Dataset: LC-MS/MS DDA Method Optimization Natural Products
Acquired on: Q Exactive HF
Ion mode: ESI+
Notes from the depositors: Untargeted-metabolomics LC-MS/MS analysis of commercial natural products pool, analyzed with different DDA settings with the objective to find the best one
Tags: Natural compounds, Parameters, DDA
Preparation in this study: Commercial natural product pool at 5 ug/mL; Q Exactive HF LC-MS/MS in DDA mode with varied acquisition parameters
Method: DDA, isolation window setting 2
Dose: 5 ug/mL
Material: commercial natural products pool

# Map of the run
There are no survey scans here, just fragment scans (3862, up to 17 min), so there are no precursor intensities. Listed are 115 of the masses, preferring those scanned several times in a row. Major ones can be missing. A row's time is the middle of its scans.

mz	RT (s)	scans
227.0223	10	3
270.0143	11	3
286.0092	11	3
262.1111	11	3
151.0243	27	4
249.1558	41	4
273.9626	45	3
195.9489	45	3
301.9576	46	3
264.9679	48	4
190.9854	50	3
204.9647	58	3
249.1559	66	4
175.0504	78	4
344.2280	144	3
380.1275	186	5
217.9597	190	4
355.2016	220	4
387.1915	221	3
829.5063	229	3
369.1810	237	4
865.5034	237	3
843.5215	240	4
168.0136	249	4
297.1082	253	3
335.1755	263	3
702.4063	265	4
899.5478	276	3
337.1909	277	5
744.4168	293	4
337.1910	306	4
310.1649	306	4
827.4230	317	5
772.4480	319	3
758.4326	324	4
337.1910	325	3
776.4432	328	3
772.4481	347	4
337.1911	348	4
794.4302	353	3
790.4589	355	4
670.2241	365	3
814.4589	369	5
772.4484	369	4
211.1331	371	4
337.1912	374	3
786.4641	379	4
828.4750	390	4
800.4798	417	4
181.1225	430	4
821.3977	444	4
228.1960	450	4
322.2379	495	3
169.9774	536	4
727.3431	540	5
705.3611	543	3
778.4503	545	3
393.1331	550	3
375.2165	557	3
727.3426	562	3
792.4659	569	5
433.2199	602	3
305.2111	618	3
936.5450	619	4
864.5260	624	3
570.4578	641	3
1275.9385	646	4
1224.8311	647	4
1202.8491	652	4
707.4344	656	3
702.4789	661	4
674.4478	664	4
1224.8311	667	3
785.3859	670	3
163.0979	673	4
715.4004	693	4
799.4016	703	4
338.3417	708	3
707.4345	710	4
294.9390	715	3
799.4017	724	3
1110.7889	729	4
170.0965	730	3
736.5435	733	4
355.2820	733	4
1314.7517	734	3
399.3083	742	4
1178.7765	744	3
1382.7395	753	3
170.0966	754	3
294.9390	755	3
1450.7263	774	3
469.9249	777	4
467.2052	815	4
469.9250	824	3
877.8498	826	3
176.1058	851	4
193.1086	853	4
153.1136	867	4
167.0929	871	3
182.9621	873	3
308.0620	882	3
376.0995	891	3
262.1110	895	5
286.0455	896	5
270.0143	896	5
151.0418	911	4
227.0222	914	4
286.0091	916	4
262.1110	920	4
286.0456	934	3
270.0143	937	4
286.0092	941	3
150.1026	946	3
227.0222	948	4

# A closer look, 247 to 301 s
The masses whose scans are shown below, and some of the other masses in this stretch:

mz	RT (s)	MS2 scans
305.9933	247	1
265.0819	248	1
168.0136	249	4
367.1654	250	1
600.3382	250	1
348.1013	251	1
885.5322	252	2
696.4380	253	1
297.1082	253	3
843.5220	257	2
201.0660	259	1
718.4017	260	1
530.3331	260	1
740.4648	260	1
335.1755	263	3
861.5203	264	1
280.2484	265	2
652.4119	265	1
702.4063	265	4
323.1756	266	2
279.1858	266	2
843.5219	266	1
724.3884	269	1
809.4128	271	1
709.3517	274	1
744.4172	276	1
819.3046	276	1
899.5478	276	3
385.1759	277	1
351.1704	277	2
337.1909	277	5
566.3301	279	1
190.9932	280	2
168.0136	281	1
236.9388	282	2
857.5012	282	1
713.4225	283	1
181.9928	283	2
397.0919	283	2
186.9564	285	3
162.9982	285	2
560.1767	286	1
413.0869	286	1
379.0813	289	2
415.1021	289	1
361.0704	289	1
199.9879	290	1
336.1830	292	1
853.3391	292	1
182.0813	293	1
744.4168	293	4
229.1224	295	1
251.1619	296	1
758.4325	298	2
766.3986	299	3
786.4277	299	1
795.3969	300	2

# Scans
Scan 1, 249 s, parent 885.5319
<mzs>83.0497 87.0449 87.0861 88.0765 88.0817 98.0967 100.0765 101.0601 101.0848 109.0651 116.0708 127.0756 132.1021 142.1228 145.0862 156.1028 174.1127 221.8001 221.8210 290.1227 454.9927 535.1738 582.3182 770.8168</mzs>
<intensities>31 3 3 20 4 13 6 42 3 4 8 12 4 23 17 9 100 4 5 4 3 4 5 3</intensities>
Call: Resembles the [M+H]+ spectrum of Spiramycin (COC1C(O)CC(=O)OC(C)CC=CC=CC(OC2CCC(N(C)C)C(C)O2)C(C)CC(CC=O)C1OC1OC(C)C(OC2CC(C)(O)C(O)C(C)O2)C(N(C)C)C1O, m/z 843.5213); the precursor differs by +C2H2O. (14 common, 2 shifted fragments) Likely C45H76N2O15, observed as [M+H]+. The scaffold is a hypothesis.
Peak formulas, by exact mass: m/z 83.0497 C5H7O+ | m/z 87.0449 C4H7O2+ | m/z 88.0765 C4H10NO+ | m/z 98.0967 C6H12N+ | m/z 100.0765 C5H10NO+ | m/z 101.0601 C5H9O2+ | m/z 109.0651 C7H9O+ | m/z 116.0708 C5H10NO2+ | m/z 127.0756 C7H11O2+ | m/z 132.1021 C6H14NO2+ | m/z 142.1228 C8H16NO+ | m/z 145.0862 C7H13O3+ | m/z 156.1028 C8H14NO2+ | m/z 174.1127 C8H16NO3+

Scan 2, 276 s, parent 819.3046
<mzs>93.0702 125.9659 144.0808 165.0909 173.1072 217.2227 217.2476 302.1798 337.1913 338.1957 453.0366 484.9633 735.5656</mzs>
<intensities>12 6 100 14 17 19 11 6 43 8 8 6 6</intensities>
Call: Low-mass fragments fit 173.1072 C11H13N2+, 144.0808 C10H10N+, 93.0702 C7H9+.

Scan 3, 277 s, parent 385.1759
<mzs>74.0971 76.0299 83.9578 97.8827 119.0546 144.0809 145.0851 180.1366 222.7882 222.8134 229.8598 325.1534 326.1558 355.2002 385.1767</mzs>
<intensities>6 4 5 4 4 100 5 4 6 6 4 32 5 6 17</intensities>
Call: The ion is C21H25N2O5+. This scan alone may not settle the call. (p = 0.97).
Peak formulas, by exact mass: m/z 74.0971 C4H12N+ | m/z 144.0809 C10H10N+ | m/z 385.1767 C21H25N2O5+ (precursor)

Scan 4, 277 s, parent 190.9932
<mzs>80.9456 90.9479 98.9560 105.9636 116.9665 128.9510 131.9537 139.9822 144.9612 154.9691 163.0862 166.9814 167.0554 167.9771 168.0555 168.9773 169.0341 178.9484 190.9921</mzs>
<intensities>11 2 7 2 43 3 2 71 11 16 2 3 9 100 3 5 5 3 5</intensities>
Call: Likely inorganic or metal-containing ion. (p = 0.80)

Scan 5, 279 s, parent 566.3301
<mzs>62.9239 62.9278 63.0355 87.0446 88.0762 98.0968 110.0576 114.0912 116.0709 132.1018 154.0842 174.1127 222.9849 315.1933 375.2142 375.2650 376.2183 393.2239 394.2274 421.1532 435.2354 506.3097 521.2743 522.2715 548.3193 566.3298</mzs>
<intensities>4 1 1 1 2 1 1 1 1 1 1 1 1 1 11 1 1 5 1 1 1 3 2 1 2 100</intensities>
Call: Ion C28H49NNaO9+, likely [M+Na]+ of C28H49NO9; structure open. (p = 0.98).
Peak formulas, by exact mass: m/z 87.0446 C4H7O2+ | m/z 88.0762 C4H10NO+ | m/z 98.0968 C6H12N+ | m/z 110.0576 C4H9NNaO+ | m/z 114.0912 C6H12NO+ | m/z 116.0709 C5H10NO2+ | m/z 132.1018 C6H14NO2+ | m/z 154.0842 C6H13NNaO2+ | m/z 174.1127 C8H16NO3+ | m/z 222.9849 C7H4NaO7+ | m/z 315.1933 C18H28NaO3+ | m/z 375.2142 C20H32NaO5+ | m/z 435.2354 C22H36NaO7+ | m/z 506.3097 C26H45NNaO7+ (C2H4O2 lost) | m/z 521.2743 C26H42NaO9+ (C2H7N lost) | m/z 548.3193 C28H47NNaO8+ (H2O lost) | m/z 566.3298 C28H49NNaO9+ (precursor)

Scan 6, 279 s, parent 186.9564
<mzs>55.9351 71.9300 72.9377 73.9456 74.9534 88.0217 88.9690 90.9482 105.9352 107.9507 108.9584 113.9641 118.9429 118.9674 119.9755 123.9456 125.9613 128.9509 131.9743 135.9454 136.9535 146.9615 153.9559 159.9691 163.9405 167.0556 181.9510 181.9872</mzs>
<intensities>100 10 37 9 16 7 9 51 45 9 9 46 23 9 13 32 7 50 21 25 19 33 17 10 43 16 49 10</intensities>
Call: Likely inorganic or metal-containing ion. (p = 0.80)

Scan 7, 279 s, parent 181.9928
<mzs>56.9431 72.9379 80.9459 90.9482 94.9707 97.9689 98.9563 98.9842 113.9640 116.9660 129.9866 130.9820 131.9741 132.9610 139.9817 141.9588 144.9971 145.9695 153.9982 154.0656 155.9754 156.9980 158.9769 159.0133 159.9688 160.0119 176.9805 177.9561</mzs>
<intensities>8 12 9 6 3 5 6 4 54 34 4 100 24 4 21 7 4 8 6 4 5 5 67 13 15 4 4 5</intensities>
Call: Likely inorganic or metal-containing ion. (p = 0.80)

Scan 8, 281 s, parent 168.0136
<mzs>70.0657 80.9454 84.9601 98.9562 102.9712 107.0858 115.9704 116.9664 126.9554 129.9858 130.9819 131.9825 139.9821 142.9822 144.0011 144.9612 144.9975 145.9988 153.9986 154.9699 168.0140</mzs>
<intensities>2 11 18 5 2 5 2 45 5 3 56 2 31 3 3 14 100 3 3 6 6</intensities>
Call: Likely inorganic or metal-containing ion. (p = 0.80)

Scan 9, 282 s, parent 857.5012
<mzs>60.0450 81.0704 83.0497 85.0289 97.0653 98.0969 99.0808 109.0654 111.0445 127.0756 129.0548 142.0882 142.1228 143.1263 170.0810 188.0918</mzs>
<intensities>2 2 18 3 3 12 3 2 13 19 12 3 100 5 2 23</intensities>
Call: Best ion formula, uncertain: C43H73N2O15+. (p = 0.74). Likely class: Organooxygen compounds.
Peak formulas, by exact mass: m/z 83.0497 C5H7O+ | m/z 98.0969 C6H12N+ | m/z 111.0445 C6H7O2+ | m/z 127.0756 C7H11O2+ | m/z 129.0548 C6H9O3+ | m/z 142.1228 C8H16NO+ | m/z 188.0918 C8H14NO4+

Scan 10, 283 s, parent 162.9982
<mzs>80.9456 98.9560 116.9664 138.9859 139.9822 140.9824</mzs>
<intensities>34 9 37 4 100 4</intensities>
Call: Likely inorganic or metal-containing ion. (p = 0.80)

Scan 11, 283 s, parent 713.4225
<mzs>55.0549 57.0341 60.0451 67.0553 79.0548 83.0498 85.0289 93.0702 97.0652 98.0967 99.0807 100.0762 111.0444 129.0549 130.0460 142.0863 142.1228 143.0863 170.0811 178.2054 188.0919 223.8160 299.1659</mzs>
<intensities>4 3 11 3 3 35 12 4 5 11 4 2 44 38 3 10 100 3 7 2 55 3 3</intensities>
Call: Best ion formula, uncertain: C36H61N2O12+. (p = 0.77).
Peak formulas, by exact mass: m/z 55.0549 C4H7+ | m/z 60.0451 C2H6NO+ | m/z 83.0498 C5H7O+ | m/z 85.0289 C4H5O2+ | m/z 93.0702 C7H9+ | m/z 97.0652 C6H9O+ | m/z 98.0967 C6H12N+ | m/z 111.0444 C6H7O2+ | m/z 129.0549 C6H9O3+ | m/z 142.0863 C7H12NO2+ | m/z 142.1228 C8H16NO+ | m/z 170.0811 C8H12NO3+ | m/z 188.0919 C8H14NO4+

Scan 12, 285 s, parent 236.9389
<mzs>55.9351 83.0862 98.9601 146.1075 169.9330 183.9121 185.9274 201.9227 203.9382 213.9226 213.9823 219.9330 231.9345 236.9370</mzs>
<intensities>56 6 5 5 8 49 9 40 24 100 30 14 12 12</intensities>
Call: Likely inorganic or metal-containing ion. (p = 0.80)

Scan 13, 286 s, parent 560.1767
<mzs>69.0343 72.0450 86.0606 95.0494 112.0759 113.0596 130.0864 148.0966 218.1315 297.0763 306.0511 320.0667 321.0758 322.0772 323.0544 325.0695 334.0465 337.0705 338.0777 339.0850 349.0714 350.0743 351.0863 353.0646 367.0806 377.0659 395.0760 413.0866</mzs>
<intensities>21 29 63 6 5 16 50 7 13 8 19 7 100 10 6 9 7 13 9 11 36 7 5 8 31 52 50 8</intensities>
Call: Tentatively COc1cccc2c1C(=O)c1c(O)c3c(c(O)c1C2=O)CC(O)(C(=O)C(O)O)CC3OC1CC(N)C(O)C(C)O1 or a related isomer (C27H29NO12, [M+H]+). (p = 0.52). Likely class: Anthracyclines.
Peak formulas, by exact mass: m/z 69.0343 C4H5O+ | m/z 72.0450 C3H6NO+ | m/z 86.0606 C4H8NO+ | m/z 95.0494 C6H7O+ | m/z 112.0759 C6H10NO+ | m/z 113.0596 C6H9O2+ | m/z 130.0864 C6H12NO2+ | m/z 148.0966 C6H14NO3+ | m/z 297.0763 C17H13O5+ | m/z 321.0758 C19H13O5+ | m/z 337.0705 C19H13O6+ | m/z 349.0714 C20H13O6+ | m/z 351.0863 C20H15O6+ | m/z 395.0760 C21H15O8+ | m/z 413.0866 C21H17O9+
Possible structures for C27H29NO12 [M+H]+ (probability): COc1cccc2c1C(=O)c1c(O)c3c(c(O)c1C2=O)CC(O)(C(=O)C(O)O)CC3OC1CC(N)C(O)C(C)O1 (23%) | COc1cccc2c1C(=O)c1c(O)c3c(c(O)c1C2=O)CC(O)(C(=O)CO)CC3(O)OC1CC(N)C(O)C(C)O1 (4%) | not listed (73%)

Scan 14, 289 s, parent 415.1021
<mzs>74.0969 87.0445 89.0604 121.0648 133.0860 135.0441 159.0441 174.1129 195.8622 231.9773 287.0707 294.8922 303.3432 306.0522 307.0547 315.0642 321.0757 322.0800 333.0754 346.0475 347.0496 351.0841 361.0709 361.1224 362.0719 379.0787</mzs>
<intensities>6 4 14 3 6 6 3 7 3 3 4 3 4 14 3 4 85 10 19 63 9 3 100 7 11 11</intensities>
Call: [M+H]+ of C21H18O9, probably Adriamycinone, COc1cccc2c1C(=O)c1c(O)c3c(c(O)c1C2=O)CC(O)(C(=O)CO)CC3O. (p = 0.77).
Peak formulas, by exact mass: m/z 89.0604 C4H9O2+ | m/z 135.0441 C8H7O2+ methylenedioxybenzyl or methoxybenzoyl | m/z 306.0522 C18H10O5+• | m/z 321.0757 C19H13O5+ (C2H6O4 lost) | m/z 333.0754 C20H13O5+ | m/z 361.0709 C21H13O6+ (3 H2O lost)
Possible structures for C21H18O9 [M+H]+ (probability): Adriamycinone, COc1cccc2c1C(=O)c1c(O)c3c(c(O)c1C2=O)CC(O)(C(=O)CO)CC3O (77%) | not listed (23%)

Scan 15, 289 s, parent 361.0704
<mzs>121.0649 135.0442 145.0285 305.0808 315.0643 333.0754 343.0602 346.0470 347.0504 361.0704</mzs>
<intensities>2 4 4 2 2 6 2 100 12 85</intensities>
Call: The ion is C21H13O6+. May be an in-source fragment. (p = 0.97).
Peak formulas, by exact mass: m/z 145.0285 C9H5O2+ | m/z 333.0754 C20H13O5+ (CO lost) | m/z 361.0704 C21H13O6+ (precursor)

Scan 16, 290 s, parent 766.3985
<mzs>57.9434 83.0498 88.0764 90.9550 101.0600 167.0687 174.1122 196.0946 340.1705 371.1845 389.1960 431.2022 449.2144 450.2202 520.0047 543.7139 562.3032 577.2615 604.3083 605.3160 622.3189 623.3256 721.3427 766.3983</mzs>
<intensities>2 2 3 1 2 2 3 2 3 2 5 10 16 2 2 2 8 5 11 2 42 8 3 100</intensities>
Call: Tentatively COC1C(OC(C)=O)CC(=O)OC(C)CC=CC=CC(O)C(C)CC(CC=O)C1OC1OC(C)C(OC2CC(C)(O)C(O)C(C)O2)C(N(C)C)C1O or a related isomer (C37H61NO14, [M+Na]+). (p = 0.53). Likely class: Organooxygen compounds.
Peak formulas, by exact mass: m/z 83.0498 C5H7O+ | m/z 88.0764 C4H10NO+ | m/z 101.0600 C5H9O2+ | m/z 167.0687 C7H12NaO3+ | m/z 174.1122 C8H16NO3+ | m/z 196.0946 C8H15NNaO3+ | m/z 340.1705 C24H22NO+ | m/z 371.1845 C20H28NaO5+ | m/z 389.1960 C22H29O6+ | m/z 449.2144 C22H34NaO8+ | m/z 562.3032 C30H44NO9+ | m/z 577.2615 C28H42NaO11+ | m/z 623.3256 C27H52NaO14+ | m/z 721.3427 C35H54NaO14+ (C2H7N lost) | m/z 766.3983 C37H61NNaO14+ (precursor)
Possible structures for C37H61NO14 [M+Na]+ (probability): COC1C(OC(C)=O)CC(=O)OC(C)CC=CC=CC(O)C(C)CC(CC=O)C1OC1OC(C)C(OC2CC(C)(O)C(O)C(C)O2)C(N(C)C)C1O (43%) | COC1C(O)CC(=O)OC(C)CC=CC=CC(OC(C)=O)C(C)CC(CC=O)C1OC1OC(C)C(OC2CC(C)(O)C(O)C(C)O2)C(N(C)C)C1O (16%) | COC1C(OC(C)=O)CC(=O)OC(C)CC=CC=CC(O)C(C)CC(C(C)=O)C1OC1OC(C)C(OC2CC(C)(O)C(O)C(C)O2)C(N(C)C)C1O (3%) | not listed (38%)

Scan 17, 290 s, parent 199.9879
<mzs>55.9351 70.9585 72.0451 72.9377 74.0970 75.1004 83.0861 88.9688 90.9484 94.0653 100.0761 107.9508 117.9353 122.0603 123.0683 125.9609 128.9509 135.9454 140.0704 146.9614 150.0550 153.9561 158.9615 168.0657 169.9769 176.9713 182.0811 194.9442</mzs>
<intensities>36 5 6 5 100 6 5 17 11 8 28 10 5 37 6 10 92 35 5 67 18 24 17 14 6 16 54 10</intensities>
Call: Likely inorganic or metal-containing ion. (p = 0.80)

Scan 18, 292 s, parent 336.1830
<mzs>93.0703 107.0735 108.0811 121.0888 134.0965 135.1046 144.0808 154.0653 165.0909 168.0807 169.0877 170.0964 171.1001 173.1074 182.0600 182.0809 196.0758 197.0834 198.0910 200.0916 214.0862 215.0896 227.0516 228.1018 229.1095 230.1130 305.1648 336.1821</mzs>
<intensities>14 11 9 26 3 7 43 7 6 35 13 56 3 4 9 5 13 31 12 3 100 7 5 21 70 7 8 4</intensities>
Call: Low-mass fragments fit 170.0964 C12H12N+, 144.0808 C10H10N+, 108.0811 C7H10N+, 93.0703 C7H9+.

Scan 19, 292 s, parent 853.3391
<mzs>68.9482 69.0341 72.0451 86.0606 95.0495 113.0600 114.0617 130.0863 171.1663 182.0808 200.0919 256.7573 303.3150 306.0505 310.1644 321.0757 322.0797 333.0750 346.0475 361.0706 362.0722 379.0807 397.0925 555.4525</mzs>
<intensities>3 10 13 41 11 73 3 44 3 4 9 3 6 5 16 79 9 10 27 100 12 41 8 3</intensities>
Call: Low-mass fragments fit 130.0863 C6H12NO2+, 113.0600 C6H9O2+, 95.0495 C6H7O+, 86.0606 C4H8NO+.

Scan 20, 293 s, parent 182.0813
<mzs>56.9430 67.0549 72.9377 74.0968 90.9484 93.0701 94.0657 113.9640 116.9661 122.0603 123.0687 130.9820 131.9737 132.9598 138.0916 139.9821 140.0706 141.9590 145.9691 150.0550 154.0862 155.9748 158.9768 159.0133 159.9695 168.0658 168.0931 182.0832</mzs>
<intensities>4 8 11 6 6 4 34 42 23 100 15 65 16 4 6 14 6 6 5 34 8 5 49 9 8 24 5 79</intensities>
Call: Neutral losses: CH4O to 150.0550, C2H4O2 to 122.0603. Low-mass fragments fit 168.0658 C8H10NO3+, 154.0862 C8H12NO2+, 140.0706 C7H10NO2+, 138.0916 C8H12NO+, 122.0603 C7H8NO+, 94.0657 C6H8N+.

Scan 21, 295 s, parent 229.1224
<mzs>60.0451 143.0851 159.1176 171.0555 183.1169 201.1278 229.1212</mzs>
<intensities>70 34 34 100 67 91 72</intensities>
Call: Best ion formula, uncertain: C15H17O2+. (p = 0.71).
Peak formulas, by exact mass: m/z 143.0851 C11H11+ (C4H6O2 lost) | m/z 159.1176 C12H15+ (C3H2O2 lost) | m/z 183.1169 C14H15+ (CH2O2 lost) | m/z 201.1278 C14H17O+ (CO lost) | m/z 229.1212 C15H17O2+ (precursor)
Possible structures for C15H16O2 [M+H]+ (probability): (2,3,4,5-tetramethylnaphthalen-1-yl) formate, Cc1c(C)c(C)c2c(C)cccc2c1OC=O (11%) | O=CC1=CC2=CC3=CC(=O)CCC3CC2CC1 (5%) | O=C1C=C2C3=C(CCCC3)C(=O)C23CCCC13 (3%) | not listed (81%)

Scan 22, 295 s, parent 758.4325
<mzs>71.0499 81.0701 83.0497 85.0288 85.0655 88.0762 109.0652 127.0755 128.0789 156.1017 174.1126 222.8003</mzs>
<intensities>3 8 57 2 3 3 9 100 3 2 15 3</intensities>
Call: Ion C38H64NO14+, likely [M+H]+ of C38H63NO14; structure open. (p = 0.97).
Peak formulas, by exact mass: m/z 81.0701 C6H9+ | m/z 83.0497 C5H7O+ | m/z 109.0652 C7H9O+ | m/z 127.0755 C7H11O2+ | m/z 174.1126 C8H16NO3+
Possible structures for C38H63NO14 [M+H]+ (probability): Leucomycin A7, CCC(=O)OC1C(C)OC(OC2C(C)OC(OC3C(CC=O)CC(C)C(O)C=CC=CCC(C)OC(=O)CC(O)C3OC)C(O)C2N(C)C)CC1(C)O (16%) | CCC(=O)OC1C=CC=CCC(C)OC(=O)CC(O)C(OC)C(OC2OC(C)C(OC3CC(C)(O)C(O)C(C)O3)C(N(C)C)C2O)C(CC=O)CC1C (3%) | not listed (81%)

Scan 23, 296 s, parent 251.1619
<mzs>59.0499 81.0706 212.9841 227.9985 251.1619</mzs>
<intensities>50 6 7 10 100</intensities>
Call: Best ion formula, uncertain: C13H24NaO3+. (p = 0.52).
Peak formulas, by exact mass: m/z 59.0499 C3H7O+ | m/z 81.0706 C6H9+ | m/z 251.1619 C13H24NaO3+ (precursor)
Possible structures for C13H24O3 [M+Na]+ (probability): CC1CCC(C(C)C)C2(C1)OCC(CO)O2 (26%) | not listed (74%)

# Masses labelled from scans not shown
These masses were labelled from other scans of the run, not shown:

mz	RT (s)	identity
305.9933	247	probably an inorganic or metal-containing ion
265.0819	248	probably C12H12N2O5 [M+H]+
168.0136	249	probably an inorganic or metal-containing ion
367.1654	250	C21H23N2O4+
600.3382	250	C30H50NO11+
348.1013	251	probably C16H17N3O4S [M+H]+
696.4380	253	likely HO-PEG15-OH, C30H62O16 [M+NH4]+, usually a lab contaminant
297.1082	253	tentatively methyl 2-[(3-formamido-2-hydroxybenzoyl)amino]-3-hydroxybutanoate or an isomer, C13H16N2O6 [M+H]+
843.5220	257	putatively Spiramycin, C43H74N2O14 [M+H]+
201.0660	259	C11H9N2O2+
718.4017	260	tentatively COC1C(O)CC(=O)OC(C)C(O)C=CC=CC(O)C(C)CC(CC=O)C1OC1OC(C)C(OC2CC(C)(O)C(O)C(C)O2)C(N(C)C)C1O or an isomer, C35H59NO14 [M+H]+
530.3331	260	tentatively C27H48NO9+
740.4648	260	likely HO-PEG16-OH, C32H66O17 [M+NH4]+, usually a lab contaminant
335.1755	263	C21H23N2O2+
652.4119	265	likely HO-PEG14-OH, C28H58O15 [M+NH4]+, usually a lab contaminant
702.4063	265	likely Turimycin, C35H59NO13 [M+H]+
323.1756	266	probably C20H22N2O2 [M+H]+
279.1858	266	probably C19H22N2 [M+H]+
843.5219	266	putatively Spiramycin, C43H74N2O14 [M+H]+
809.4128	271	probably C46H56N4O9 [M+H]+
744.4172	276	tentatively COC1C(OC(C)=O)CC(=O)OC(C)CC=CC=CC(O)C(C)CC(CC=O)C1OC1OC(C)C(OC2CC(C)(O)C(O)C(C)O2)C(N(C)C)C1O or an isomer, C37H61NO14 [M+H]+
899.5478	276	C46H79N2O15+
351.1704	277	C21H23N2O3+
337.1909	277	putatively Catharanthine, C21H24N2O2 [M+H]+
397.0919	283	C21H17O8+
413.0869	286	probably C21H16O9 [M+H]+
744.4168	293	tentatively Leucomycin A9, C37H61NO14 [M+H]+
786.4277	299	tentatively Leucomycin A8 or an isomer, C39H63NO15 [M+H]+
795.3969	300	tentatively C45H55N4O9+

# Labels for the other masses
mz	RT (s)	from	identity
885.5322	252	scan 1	probably C45H76N2O15 [M+H]+
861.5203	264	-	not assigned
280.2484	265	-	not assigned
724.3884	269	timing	probably [M+Na]+ of the molecule that gives 702.4063 (likely Turimycin)
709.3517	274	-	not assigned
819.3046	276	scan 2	not assigned
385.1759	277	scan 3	probably C21H25N2O5+
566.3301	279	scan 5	probably C28H49NO9 [M+Na]+
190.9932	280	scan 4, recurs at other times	probably an inorganic or metal-containing ion (perhaps background, or a peak's tail)
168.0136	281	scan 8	probably an inorganic or metal-containing ion
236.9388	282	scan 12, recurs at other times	probably an inorganic or metal-containing ion (perhaps background, or a peak's tail)
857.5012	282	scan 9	tentatively C43H73N2O15+
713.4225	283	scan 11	tentatively C36H61N2O12+
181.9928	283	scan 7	probably an inorganic or metal-containing ion
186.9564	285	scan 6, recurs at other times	probably an inorganic or metal-containing ion (perhaps background, or a peak's tail)
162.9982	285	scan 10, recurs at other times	probably an inorganic or metal-containing ion (perhaps background, or a peak's tail)
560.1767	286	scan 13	tentatively COc1cccc2c1C(=O)c1c(O)c3c(c(O)c1C2=O)CC(O)(C(=O)C(O)O)CC3OC1CC(N)C(O)C(C)O1 or an isomer, C27H29NO12 [M+H]+
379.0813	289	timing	probably [M+H-2H2O]+ of the molecule that gives 415.1021 (likely Adriamycinone)
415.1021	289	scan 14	likely Adriamycinone, C21H18O9 [M+H]+
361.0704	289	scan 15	C21H13O6+
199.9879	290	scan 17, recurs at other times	probably an inorganic or metal-containing ion (perhaps background, or a peak's tail)
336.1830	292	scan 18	not assigned
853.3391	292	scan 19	not assigned
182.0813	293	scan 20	not assigned
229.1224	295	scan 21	tentatively C15H17O2+
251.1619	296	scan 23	tentatively C13H24NaO3+
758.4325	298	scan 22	probably C38H63NO14 [M+H]+
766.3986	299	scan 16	tentatively COC1C(OC(C)=O)CC(=O)OC(C)CC=CC=CC(O)C(C)CC(CC=O)C1OC1OC(C)C(OC2CC(C)(O)C(O)C(C)O2)C(N(C)C)C1O or an isomer, C37H61NO14 [M+Na]+

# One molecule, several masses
- At 265 s, 2 masses probably come from one molecule, likely Turimycin (C35H59NO13): 702.4063 [M+H]+ and 724.3884 [M+Na]+.
- At 289 s, 2 masses probably come from one molecule, likely Adriamycinone (C21H18O9): 415.1021 [M+H]+ and 379.0813 [M+H-2H2O]+.